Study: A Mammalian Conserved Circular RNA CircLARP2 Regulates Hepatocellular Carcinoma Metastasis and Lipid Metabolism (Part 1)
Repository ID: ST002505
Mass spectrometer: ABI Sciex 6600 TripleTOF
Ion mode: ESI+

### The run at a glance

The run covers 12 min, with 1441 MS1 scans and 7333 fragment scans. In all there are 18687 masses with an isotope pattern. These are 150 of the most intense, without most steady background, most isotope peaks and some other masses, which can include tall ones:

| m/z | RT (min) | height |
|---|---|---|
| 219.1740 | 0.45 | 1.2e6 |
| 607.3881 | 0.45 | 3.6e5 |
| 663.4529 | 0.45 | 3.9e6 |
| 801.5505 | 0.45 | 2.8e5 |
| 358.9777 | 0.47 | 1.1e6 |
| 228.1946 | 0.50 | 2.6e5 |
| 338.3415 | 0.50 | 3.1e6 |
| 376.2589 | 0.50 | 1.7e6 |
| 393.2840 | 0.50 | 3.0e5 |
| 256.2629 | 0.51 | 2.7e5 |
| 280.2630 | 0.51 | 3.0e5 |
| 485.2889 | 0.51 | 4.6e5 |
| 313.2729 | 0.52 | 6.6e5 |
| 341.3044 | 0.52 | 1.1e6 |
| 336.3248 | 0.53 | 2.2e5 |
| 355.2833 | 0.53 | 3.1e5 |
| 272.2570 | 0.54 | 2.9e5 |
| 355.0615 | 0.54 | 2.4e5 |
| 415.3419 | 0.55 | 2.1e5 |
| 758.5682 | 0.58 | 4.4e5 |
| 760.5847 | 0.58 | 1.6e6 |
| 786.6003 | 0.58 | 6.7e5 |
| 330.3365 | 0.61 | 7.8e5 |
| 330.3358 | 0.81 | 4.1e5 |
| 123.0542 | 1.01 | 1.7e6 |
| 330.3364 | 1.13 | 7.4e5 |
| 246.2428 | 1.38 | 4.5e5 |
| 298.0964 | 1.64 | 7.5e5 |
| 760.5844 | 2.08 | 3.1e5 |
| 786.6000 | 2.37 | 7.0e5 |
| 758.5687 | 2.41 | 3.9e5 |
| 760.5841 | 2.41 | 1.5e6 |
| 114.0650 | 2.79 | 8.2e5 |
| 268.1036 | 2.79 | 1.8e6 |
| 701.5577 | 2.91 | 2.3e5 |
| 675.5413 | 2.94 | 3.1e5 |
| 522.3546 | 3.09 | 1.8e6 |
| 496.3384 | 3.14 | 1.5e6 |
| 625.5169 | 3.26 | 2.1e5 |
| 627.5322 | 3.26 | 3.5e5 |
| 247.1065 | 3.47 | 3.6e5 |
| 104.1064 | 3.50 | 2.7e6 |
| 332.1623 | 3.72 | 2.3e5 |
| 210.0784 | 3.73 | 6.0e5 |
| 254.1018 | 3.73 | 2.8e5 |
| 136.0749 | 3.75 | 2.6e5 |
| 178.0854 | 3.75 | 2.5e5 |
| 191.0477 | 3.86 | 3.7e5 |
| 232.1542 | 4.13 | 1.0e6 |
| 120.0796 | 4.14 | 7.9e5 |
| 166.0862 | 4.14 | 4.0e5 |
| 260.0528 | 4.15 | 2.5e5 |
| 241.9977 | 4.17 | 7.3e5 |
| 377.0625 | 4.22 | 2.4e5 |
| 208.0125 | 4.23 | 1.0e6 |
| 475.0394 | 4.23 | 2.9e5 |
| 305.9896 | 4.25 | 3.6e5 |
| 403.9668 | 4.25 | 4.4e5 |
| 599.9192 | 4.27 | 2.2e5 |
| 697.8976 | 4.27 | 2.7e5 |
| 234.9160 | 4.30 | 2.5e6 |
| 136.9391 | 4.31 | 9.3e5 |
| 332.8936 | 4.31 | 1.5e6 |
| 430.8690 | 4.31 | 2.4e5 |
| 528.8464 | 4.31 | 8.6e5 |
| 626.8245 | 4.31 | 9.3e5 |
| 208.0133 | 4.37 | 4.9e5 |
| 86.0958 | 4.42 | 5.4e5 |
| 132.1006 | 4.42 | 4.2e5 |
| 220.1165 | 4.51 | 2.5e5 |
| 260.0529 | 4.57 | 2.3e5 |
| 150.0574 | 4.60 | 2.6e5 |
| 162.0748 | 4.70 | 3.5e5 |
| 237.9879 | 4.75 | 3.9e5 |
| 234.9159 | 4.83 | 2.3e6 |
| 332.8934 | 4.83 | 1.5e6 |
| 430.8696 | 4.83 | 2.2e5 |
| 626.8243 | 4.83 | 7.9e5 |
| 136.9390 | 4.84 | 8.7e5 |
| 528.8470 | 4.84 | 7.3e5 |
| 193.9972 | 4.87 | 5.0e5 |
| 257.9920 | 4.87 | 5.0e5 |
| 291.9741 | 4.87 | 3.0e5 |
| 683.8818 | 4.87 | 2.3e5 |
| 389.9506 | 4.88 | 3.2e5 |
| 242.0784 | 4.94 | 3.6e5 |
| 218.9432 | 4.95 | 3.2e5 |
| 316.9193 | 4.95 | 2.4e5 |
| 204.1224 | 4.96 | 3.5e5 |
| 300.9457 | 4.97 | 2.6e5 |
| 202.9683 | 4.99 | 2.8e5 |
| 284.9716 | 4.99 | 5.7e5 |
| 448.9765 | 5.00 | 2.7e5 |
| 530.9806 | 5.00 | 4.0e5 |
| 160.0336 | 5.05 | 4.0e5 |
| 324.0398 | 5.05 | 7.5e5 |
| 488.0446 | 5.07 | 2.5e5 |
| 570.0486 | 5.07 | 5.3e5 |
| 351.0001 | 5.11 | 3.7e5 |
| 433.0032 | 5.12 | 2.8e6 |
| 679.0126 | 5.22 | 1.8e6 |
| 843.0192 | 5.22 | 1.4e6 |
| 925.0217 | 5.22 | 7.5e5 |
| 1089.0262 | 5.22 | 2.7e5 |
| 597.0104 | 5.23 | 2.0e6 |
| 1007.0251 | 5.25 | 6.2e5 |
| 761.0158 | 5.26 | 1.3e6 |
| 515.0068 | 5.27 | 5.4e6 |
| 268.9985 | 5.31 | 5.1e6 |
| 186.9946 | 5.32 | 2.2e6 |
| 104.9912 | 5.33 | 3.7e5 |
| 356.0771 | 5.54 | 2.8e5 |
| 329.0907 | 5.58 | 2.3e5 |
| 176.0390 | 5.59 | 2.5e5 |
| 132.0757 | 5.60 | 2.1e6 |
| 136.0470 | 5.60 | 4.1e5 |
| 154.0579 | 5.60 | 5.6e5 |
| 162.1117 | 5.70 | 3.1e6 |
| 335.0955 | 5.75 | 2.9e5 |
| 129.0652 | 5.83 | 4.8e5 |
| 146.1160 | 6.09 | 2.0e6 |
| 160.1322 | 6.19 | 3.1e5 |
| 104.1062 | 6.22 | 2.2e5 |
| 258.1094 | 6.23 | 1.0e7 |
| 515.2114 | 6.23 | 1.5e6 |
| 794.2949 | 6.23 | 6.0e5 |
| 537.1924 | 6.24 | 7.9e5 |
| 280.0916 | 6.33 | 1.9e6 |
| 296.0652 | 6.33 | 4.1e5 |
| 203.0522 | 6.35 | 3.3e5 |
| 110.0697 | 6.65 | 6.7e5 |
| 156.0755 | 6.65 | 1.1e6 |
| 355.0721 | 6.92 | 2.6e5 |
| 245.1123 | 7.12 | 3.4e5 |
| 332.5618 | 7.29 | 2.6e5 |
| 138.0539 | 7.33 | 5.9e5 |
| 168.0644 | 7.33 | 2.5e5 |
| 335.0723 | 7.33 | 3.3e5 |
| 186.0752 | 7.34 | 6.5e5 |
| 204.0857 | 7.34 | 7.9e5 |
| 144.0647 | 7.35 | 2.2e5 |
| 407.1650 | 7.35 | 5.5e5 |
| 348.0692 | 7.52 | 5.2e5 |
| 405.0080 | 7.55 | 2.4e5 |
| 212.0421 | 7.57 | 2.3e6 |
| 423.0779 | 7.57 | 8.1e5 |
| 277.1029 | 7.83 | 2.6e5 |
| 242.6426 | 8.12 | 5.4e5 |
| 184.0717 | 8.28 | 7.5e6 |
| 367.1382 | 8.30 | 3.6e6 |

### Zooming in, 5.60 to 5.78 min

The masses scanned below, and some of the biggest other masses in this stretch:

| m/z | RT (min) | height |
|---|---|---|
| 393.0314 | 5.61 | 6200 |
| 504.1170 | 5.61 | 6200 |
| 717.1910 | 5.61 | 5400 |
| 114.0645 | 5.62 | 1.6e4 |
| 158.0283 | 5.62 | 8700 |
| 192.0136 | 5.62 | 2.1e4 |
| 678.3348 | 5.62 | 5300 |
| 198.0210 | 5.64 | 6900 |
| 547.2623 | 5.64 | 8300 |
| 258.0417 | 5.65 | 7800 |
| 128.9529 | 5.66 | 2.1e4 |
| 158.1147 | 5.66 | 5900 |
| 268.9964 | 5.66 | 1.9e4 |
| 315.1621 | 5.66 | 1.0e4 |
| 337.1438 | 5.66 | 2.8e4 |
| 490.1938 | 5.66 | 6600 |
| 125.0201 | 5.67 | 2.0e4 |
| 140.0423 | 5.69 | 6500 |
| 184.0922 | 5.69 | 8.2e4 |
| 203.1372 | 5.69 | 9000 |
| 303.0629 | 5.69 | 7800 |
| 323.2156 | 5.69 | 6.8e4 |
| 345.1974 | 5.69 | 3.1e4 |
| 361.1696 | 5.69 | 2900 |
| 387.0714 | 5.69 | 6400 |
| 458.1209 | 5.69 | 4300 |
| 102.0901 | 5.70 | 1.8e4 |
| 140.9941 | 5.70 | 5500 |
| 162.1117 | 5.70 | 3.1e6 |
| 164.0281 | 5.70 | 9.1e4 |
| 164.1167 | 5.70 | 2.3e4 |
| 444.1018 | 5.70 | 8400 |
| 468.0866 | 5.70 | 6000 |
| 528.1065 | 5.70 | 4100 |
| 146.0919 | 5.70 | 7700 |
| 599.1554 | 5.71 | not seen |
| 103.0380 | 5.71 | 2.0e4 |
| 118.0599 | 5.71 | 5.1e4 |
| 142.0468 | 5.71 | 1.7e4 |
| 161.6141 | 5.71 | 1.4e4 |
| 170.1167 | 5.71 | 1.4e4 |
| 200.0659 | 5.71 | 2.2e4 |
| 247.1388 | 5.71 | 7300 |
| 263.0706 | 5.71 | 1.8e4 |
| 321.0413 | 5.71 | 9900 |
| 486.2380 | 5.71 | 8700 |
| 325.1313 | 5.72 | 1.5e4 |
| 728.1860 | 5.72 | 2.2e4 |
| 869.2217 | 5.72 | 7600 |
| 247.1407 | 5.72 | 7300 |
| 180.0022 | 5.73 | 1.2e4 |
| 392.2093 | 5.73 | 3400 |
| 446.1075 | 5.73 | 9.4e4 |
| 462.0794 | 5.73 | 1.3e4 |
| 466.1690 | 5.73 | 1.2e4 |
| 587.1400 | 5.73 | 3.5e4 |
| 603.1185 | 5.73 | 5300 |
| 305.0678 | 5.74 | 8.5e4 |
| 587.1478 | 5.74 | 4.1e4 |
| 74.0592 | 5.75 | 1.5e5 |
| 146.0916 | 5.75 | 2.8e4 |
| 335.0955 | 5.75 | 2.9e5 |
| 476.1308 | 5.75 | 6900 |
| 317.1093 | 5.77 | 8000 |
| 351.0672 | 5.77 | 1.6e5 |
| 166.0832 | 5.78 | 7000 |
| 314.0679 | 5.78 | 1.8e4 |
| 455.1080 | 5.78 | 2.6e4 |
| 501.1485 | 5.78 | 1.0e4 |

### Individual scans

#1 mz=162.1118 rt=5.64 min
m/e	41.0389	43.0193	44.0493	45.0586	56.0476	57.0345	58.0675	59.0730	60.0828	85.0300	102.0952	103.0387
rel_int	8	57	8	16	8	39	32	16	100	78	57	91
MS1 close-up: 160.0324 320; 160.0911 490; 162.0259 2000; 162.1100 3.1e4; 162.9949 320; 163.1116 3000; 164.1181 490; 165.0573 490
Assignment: Tentative composition C7H16NO3+. This ion alone may not settle the call. Some main peaks are unassigned, so the spectrum may be mixed.

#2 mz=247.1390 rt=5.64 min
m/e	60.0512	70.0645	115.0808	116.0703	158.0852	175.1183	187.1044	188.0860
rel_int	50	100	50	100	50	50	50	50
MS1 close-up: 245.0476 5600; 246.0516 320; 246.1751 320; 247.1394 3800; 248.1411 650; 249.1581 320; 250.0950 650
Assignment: Tentative composition C9H19N4O4+. Class: Carboxylic acids and derivatives. This scan alone may not settle the call.
Chance of each structure for C9H18N4O4 [M+H]+:
- Octopine, CC(NC(CCCNC(=N)N)C(=O)O)C(=O)O, p=9%
- CC(O)C(=O)NC(CCCNC(=N)N)C(=O)O (in silico), p=5%
- other, p=86%
Peak formulas, by exact mass:
- 70.0645: C4H8N+ loss of C5H11N3O4
- 116.0703: C5H10NO2+ loss of C4H9N3O2
- 175.1183: C6H15N4O2+ loss of C3H4O2

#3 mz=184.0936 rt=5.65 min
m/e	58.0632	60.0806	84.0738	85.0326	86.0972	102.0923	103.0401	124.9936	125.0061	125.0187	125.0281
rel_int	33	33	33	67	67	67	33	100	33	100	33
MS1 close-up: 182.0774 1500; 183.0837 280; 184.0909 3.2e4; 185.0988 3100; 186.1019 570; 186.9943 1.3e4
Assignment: Appears at about the same time as scan 1, and the two masses fit one molecule, C7H15NO3, as [M+H]+ there and [M+Na]+ here. So this ion is probably C7H15NNaO3+.

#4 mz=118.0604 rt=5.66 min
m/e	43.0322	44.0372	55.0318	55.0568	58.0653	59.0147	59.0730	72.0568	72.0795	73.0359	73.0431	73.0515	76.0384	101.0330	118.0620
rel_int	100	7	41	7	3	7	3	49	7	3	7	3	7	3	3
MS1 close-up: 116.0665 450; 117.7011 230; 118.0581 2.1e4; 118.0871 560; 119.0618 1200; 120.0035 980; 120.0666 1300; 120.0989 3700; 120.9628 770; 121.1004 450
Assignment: Likely formula C3H7N3O2 ([M+H]+, ion C3H8N3O2+). Some main peaks are unassigned, so the spectrum may be mixed.

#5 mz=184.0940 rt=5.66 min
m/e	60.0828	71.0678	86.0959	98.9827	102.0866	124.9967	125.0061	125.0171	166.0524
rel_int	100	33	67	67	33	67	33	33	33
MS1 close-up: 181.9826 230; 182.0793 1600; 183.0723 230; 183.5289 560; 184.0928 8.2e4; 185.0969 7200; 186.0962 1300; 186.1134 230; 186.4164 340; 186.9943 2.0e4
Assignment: Comes out with scan 1, and together they fit one molecule, C7H15NO3, as [M+H]+ there and [M+Na]+ here. The ion is then C7H15NNaO3+.

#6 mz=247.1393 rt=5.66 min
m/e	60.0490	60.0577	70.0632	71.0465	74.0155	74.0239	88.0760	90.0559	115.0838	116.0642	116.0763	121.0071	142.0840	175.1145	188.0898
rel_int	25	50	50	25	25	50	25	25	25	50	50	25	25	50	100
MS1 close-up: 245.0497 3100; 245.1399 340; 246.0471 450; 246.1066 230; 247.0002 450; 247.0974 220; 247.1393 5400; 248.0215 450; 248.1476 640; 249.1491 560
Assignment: Tentative composition C9H19N4O4+. Class: Carboxylic acids and derivatives. This scan alone may not settle the call.
Chance of each structure for C9H18N4O4 [M+H]+:
- Octopine, CC(NC(CCCNC(=N)N)C(=O)O)C(=O)O, p=9%
- CC(O)C(=O)NC(CCCNC(=N)N)C(=O)O (in silico), p=5%
- other, p=86%
Peak formulas, by exact mass:
- 74.0239: C2H4NO2+ loss of C7H15N3O2
- 88.0760: C4H10NO+ loss of C5H9N3O3
- 90.0559: C3H8NO2+ loss of C6H11N3O2

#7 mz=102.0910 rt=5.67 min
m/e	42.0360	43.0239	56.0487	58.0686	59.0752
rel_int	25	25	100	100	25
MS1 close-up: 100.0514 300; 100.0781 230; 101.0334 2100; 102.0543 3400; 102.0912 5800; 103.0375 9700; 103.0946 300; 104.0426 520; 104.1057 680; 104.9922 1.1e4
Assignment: The ion is C5H12NO+. Possibly formed in the source. Some main peaks are unassigned, so the spectrum may be mixed.

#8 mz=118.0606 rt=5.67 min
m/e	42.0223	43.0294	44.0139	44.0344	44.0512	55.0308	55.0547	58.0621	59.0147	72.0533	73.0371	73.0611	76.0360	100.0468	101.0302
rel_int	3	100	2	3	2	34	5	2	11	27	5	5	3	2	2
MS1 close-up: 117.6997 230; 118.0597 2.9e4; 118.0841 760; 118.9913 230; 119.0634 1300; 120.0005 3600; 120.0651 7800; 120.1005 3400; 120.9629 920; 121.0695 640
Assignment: Likely formula C3H7N3O2 ([M+H]+, ion C3H8N3O2+). Class: Carboxylic acids and derivatives.

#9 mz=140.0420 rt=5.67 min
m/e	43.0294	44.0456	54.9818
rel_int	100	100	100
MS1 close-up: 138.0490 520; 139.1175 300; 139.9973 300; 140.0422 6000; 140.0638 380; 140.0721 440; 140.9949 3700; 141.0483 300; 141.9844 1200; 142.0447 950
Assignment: Appears at about the same time as scan 4, and together they fit one molecule, C3H7N3O2, as [M+H]+ there and [M+Na]+ here. That would make the ion C3H7N3NaO2+.

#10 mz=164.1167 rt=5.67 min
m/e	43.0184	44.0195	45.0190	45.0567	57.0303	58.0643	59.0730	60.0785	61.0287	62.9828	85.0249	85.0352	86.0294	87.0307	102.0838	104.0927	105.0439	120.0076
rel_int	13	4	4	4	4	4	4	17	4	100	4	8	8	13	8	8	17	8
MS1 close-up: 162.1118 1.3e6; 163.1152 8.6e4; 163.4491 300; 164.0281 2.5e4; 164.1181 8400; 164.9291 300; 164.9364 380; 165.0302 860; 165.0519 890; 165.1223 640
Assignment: No confident formula. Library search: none. The spectrum may be mixed.

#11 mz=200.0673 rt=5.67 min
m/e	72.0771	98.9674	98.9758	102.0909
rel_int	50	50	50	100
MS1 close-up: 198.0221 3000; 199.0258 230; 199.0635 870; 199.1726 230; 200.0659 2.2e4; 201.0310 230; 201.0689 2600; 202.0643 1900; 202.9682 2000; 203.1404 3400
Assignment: The ion is C7H15KNO3+. This ion alone may not settle the call. Some main peaks are unassigned, so the spectrum may be mixed.

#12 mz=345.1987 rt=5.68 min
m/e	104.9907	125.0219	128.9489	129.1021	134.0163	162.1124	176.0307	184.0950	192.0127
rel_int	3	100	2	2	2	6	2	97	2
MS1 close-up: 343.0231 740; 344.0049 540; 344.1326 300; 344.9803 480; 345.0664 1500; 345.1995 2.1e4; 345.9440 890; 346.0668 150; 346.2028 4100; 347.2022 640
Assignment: Appears at about the same time as scan 1, and the two masses fit one molecule, C7H15NO3, as [M+H]+ there and [2M+Na]+ here. That would make the ion C14H30N2NaO6+.
Peak formulas, by exact mass:
- 162.1124: C7H16NO3+ loss of C7H14NNaO3

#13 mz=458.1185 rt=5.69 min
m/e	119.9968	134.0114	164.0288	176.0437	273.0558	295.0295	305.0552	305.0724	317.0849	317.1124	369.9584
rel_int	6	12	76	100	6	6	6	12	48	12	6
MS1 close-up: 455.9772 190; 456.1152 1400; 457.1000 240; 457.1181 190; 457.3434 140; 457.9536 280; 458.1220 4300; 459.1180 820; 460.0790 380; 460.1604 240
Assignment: Mass differences fit C12H20O10 to 134.0114. Candidate ion formulas, none certain: C21H20N3O9+ 0.22. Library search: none.

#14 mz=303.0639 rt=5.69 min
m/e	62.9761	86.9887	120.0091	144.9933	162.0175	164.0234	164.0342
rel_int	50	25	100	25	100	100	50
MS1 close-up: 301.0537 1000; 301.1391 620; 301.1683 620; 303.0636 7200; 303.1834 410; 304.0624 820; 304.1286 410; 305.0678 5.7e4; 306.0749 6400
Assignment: Candidate ion formulas, none certain: C11H15N2O6S+ 0.45. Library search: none.

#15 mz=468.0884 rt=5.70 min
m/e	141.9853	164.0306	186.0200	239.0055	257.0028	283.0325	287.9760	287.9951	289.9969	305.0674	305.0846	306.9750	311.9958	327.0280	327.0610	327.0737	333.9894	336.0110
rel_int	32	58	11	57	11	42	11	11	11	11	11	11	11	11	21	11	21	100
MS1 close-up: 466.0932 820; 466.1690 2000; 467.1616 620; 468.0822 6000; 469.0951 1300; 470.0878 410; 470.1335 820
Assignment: Candidate ion formulas, none certain: C19H22N3O7S2+ 0.22. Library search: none.

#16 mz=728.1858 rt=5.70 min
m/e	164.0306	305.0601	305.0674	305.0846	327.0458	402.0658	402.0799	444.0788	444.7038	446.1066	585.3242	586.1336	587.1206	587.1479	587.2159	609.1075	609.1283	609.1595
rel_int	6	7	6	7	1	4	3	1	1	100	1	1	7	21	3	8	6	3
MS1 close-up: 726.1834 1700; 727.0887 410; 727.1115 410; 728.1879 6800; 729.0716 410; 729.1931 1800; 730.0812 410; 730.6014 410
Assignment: Candidate ion formulas, none certain: C34H34NO17+ 0.08. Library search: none.

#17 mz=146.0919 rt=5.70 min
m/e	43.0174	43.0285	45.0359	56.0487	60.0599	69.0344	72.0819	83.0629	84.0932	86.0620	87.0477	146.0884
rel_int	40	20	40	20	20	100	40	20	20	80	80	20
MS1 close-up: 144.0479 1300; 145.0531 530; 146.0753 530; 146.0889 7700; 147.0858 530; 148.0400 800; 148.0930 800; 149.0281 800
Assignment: The ion is C5H12N3O2+. This scan alone may not settle the call. Some main peaks are unassigned, so the spectrum may be mixed.

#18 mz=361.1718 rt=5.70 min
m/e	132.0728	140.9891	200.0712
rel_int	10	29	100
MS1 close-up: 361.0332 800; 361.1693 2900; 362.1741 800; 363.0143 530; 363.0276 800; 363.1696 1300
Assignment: Comes out with scan 1, and the two masses fit one molecule, C7H15NO3, as [M+H]+ there and [2M+K]+ here. The ion is then C14H30KN2O6+.

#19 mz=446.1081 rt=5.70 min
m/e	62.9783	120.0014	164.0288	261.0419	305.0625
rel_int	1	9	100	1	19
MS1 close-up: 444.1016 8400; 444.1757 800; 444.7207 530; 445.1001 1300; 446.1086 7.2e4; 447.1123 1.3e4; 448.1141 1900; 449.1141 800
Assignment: Candidate ion formulas, none certain: C18H24NO10S+ 0.23. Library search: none.

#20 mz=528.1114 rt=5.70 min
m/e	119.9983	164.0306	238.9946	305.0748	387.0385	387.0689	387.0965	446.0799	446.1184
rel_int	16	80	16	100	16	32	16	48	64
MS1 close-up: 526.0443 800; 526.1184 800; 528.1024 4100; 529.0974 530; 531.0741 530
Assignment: Candidate ion formulas, none certain: C17H28N3O12P2+ 0.34. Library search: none.

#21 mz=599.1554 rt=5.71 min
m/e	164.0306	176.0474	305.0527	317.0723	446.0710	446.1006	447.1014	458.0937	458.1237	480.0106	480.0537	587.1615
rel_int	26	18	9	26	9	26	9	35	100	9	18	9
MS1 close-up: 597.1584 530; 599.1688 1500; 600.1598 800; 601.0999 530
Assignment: Candidate ion formulas, none certain: C26H31O16+ 0.21. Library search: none.

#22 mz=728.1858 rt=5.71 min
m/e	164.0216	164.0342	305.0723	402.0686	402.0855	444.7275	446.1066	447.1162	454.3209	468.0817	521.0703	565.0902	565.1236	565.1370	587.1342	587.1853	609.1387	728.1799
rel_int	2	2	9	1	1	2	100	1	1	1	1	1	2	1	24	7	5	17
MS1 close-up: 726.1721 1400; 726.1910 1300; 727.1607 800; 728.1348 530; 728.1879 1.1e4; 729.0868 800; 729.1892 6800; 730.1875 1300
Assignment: Candidate ion formulas, none certain: C31H40NO15P2+ 0.32. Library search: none.

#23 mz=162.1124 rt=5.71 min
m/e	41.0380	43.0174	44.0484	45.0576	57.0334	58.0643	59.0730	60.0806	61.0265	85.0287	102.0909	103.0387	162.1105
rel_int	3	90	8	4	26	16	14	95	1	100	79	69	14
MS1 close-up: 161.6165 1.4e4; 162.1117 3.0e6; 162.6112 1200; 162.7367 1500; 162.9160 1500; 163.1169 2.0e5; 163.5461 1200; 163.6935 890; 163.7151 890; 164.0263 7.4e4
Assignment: The ion is C7H16NO3+. Class: Organonitrogen compounds.
Peak formulas, by exact mass:
- 43.0174: C2H3O+ loss of C5H13NO2
- 44.0484: C2H6N+ loss of C5H10O3
- 57.0334: C3H5O+ loss of C4H11NO2
- 58.0643: C3H8N+ loss of C4H8O3
- 60.0806: C3H10N+ loss of C4H6O3
- 85.0287: C4H5O2+
- 102.0909: C5H12NO+ loss of C2H4O2
- 103.0387: C4H7O3+ loss of C3H9N
- 162.1105: C7H16NO3+ precursor

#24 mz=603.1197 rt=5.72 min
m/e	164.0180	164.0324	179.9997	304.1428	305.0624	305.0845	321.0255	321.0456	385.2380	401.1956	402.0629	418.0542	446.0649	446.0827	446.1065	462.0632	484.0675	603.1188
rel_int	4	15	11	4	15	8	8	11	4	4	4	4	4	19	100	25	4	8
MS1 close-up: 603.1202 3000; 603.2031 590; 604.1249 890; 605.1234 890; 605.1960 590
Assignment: Candidate ion formulas, none certain: C28H24N2NaO12+ 0.15. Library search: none.

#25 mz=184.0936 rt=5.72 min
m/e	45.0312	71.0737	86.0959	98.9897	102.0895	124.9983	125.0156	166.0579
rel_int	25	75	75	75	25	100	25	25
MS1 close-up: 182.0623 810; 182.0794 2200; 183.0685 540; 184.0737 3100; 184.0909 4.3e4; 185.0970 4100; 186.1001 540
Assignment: Appears at about the same time as scan 1, and together they fit one molecule, C7H15NO3, as [M+H]+ there and [M+Na]+ here. The ion is then C7H15NNaO3+.

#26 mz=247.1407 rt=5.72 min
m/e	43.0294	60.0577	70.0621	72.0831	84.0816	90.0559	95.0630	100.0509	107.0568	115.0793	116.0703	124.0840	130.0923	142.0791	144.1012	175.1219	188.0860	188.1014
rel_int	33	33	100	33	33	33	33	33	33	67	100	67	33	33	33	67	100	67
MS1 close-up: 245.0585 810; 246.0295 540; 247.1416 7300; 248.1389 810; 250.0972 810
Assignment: The ion is C9H19N4O4+. This scan alone may not settle the call.

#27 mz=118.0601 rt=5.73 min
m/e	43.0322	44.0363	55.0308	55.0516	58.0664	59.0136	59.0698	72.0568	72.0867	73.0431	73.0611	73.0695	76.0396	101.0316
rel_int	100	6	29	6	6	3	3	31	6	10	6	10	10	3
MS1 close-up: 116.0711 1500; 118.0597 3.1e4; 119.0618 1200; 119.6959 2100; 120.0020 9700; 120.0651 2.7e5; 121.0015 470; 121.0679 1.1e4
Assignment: Likely formula C3H7N3O2 ([M+H]+, ion C3H8N3O2+). Some main peaks are unassigned, so the spectrum may be mixed.

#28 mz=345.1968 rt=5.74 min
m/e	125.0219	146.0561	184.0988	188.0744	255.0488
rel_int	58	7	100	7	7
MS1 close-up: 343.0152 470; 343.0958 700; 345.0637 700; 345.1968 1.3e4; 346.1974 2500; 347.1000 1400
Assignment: Appears at about the same time as scan 1, and together they fit one molecule, C7H15NO3, as [M+H]+ there and [2M+Na]+ here. The ion is then C14H30N2NaO6+.

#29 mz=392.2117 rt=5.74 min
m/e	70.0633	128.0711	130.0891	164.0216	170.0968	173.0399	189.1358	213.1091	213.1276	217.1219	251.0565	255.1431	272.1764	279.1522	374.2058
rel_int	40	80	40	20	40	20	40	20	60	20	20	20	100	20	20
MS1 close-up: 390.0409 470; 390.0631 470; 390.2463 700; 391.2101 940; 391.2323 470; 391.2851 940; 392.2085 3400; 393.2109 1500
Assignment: Tentative composition C15H30N5O7+. This ion alone may not settle the call.
Peak formulas, by exact mass:
- 128.0711: C6H10NO2+
- 170.0968: C12H12N+
- 213.1091: C6H17N2O6+ loss of C9H13N3O
- 374.2058: C15H28N5O6+ loss of H2O

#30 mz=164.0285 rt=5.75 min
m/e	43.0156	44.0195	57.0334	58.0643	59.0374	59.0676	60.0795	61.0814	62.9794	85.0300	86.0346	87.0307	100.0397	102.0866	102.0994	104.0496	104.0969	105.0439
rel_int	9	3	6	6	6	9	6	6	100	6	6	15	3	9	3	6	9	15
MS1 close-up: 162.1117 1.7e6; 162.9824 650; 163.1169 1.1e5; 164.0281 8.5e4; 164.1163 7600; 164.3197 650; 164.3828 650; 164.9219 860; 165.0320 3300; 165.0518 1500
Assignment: Fragments with one fitting formula: 104.0496 C7H6N+. No confident formula. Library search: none.

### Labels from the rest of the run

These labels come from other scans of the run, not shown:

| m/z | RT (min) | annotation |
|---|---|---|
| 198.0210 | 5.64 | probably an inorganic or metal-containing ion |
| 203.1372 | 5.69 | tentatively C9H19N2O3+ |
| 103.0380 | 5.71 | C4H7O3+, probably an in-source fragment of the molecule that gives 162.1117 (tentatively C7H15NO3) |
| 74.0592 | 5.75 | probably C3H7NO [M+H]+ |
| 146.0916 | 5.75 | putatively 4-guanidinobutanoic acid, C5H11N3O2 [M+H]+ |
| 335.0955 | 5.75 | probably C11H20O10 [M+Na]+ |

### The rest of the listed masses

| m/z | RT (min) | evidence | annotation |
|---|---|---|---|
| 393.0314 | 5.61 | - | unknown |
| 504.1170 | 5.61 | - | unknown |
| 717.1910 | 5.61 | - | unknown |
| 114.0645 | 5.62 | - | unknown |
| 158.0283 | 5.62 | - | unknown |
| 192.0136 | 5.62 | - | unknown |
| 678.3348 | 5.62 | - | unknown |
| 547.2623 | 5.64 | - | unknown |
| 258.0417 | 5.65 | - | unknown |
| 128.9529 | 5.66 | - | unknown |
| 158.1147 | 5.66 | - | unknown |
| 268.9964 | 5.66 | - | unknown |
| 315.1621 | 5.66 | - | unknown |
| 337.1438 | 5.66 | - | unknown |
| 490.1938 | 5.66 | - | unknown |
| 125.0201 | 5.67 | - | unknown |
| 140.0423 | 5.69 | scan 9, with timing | probably [M+Na]+ of the molecule that gives 118.0599 (C3H7N3O2) |
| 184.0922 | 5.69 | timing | probably [M+Na]+ of the molecule that gives 162.1117 (tentatively C7H15NO3) |
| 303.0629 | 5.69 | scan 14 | unknown |
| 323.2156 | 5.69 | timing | probably [2M+H]+ of the molecule that gives 162.1117 (tentatively C7H15NO3) |
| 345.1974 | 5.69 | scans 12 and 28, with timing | probably [2M+Na]+ of the molecule that gives 162.1117 (tentatively C7H15NO3) |
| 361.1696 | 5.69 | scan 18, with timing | probably [2M+K]+ of the molecule that gives 162.1117 (tentatively C7H15NO3) |
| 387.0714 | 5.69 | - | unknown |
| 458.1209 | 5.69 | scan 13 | unknown |
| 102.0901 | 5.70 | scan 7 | probably C5H12NO+ (the spectrum may be mixed) |
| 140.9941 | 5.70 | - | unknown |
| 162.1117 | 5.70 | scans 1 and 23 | tentatively C7H16NO3+ (the spectrum may be mixed), which with 184.0922, 323.2156, 345.1974, 361.1696 and 103.0380 fits [M+H]+ of C7H15NO3 |
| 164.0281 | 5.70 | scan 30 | unknown |
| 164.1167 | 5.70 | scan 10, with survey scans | probably an isotope peak of 162.1117 |
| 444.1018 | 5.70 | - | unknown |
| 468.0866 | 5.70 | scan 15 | unknown |
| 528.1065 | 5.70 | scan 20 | unknown |
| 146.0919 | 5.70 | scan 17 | probably C5H12N3O2+ (the spectrum may be mixed) |
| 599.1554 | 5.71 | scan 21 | unknown |
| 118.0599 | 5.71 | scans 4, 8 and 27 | probably C3H7N3O2 [M+H]+ (the spectrum may be mixed) |
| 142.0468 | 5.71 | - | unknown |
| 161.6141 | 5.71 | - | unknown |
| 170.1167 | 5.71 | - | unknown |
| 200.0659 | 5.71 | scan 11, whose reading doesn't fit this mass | unknown |
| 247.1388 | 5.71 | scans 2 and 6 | tentatively C9H19N4O4+ |
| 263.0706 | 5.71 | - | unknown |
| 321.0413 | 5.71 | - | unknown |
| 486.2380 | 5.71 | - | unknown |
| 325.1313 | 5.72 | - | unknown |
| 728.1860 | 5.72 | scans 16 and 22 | unknown |
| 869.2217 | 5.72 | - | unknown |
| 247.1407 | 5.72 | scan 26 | probably C9H19N4O4+ |
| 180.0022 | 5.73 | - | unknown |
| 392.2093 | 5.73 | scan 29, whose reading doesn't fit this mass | unknown |
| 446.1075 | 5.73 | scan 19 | unknown |
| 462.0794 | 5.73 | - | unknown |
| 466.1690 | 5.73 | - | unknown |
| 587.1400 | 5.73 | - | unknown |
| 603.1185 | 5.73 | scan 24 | unknown |
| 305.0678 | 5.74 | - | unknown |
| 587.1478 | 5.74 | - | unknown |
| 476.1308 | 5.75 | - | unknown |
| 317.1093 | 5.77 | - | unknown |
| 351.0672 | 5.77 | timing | probably [M+K]+ of the molecule that gives 335.0955 (C11H20O10) |
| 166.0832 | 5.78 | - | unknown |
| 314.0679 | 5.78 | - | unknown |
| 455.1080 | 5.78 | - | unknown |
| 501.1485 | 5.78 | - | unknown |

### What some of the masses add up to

- At 5.70 min, 6 masses probably come from one molecule, C7H15NO3: 162.1117 [M+H]+, 184.0922 [M+Na]+, 323.2156 [2M+H]+, 345.1974 [2M+Na]+, 361.1696 [2M+K]+ and 103.0380 fragment.
- At 5.71 min, 2 masses probably come from one molecule, C3H7N3O2: 118.0599 [M+H]+ and 140.0423 [M+Na]+.
- At 5.75 min, 2 masses probably come from one molecule, C11H20O10: 335.0955 [M+Na]+ and 351.0672 [M+K]+.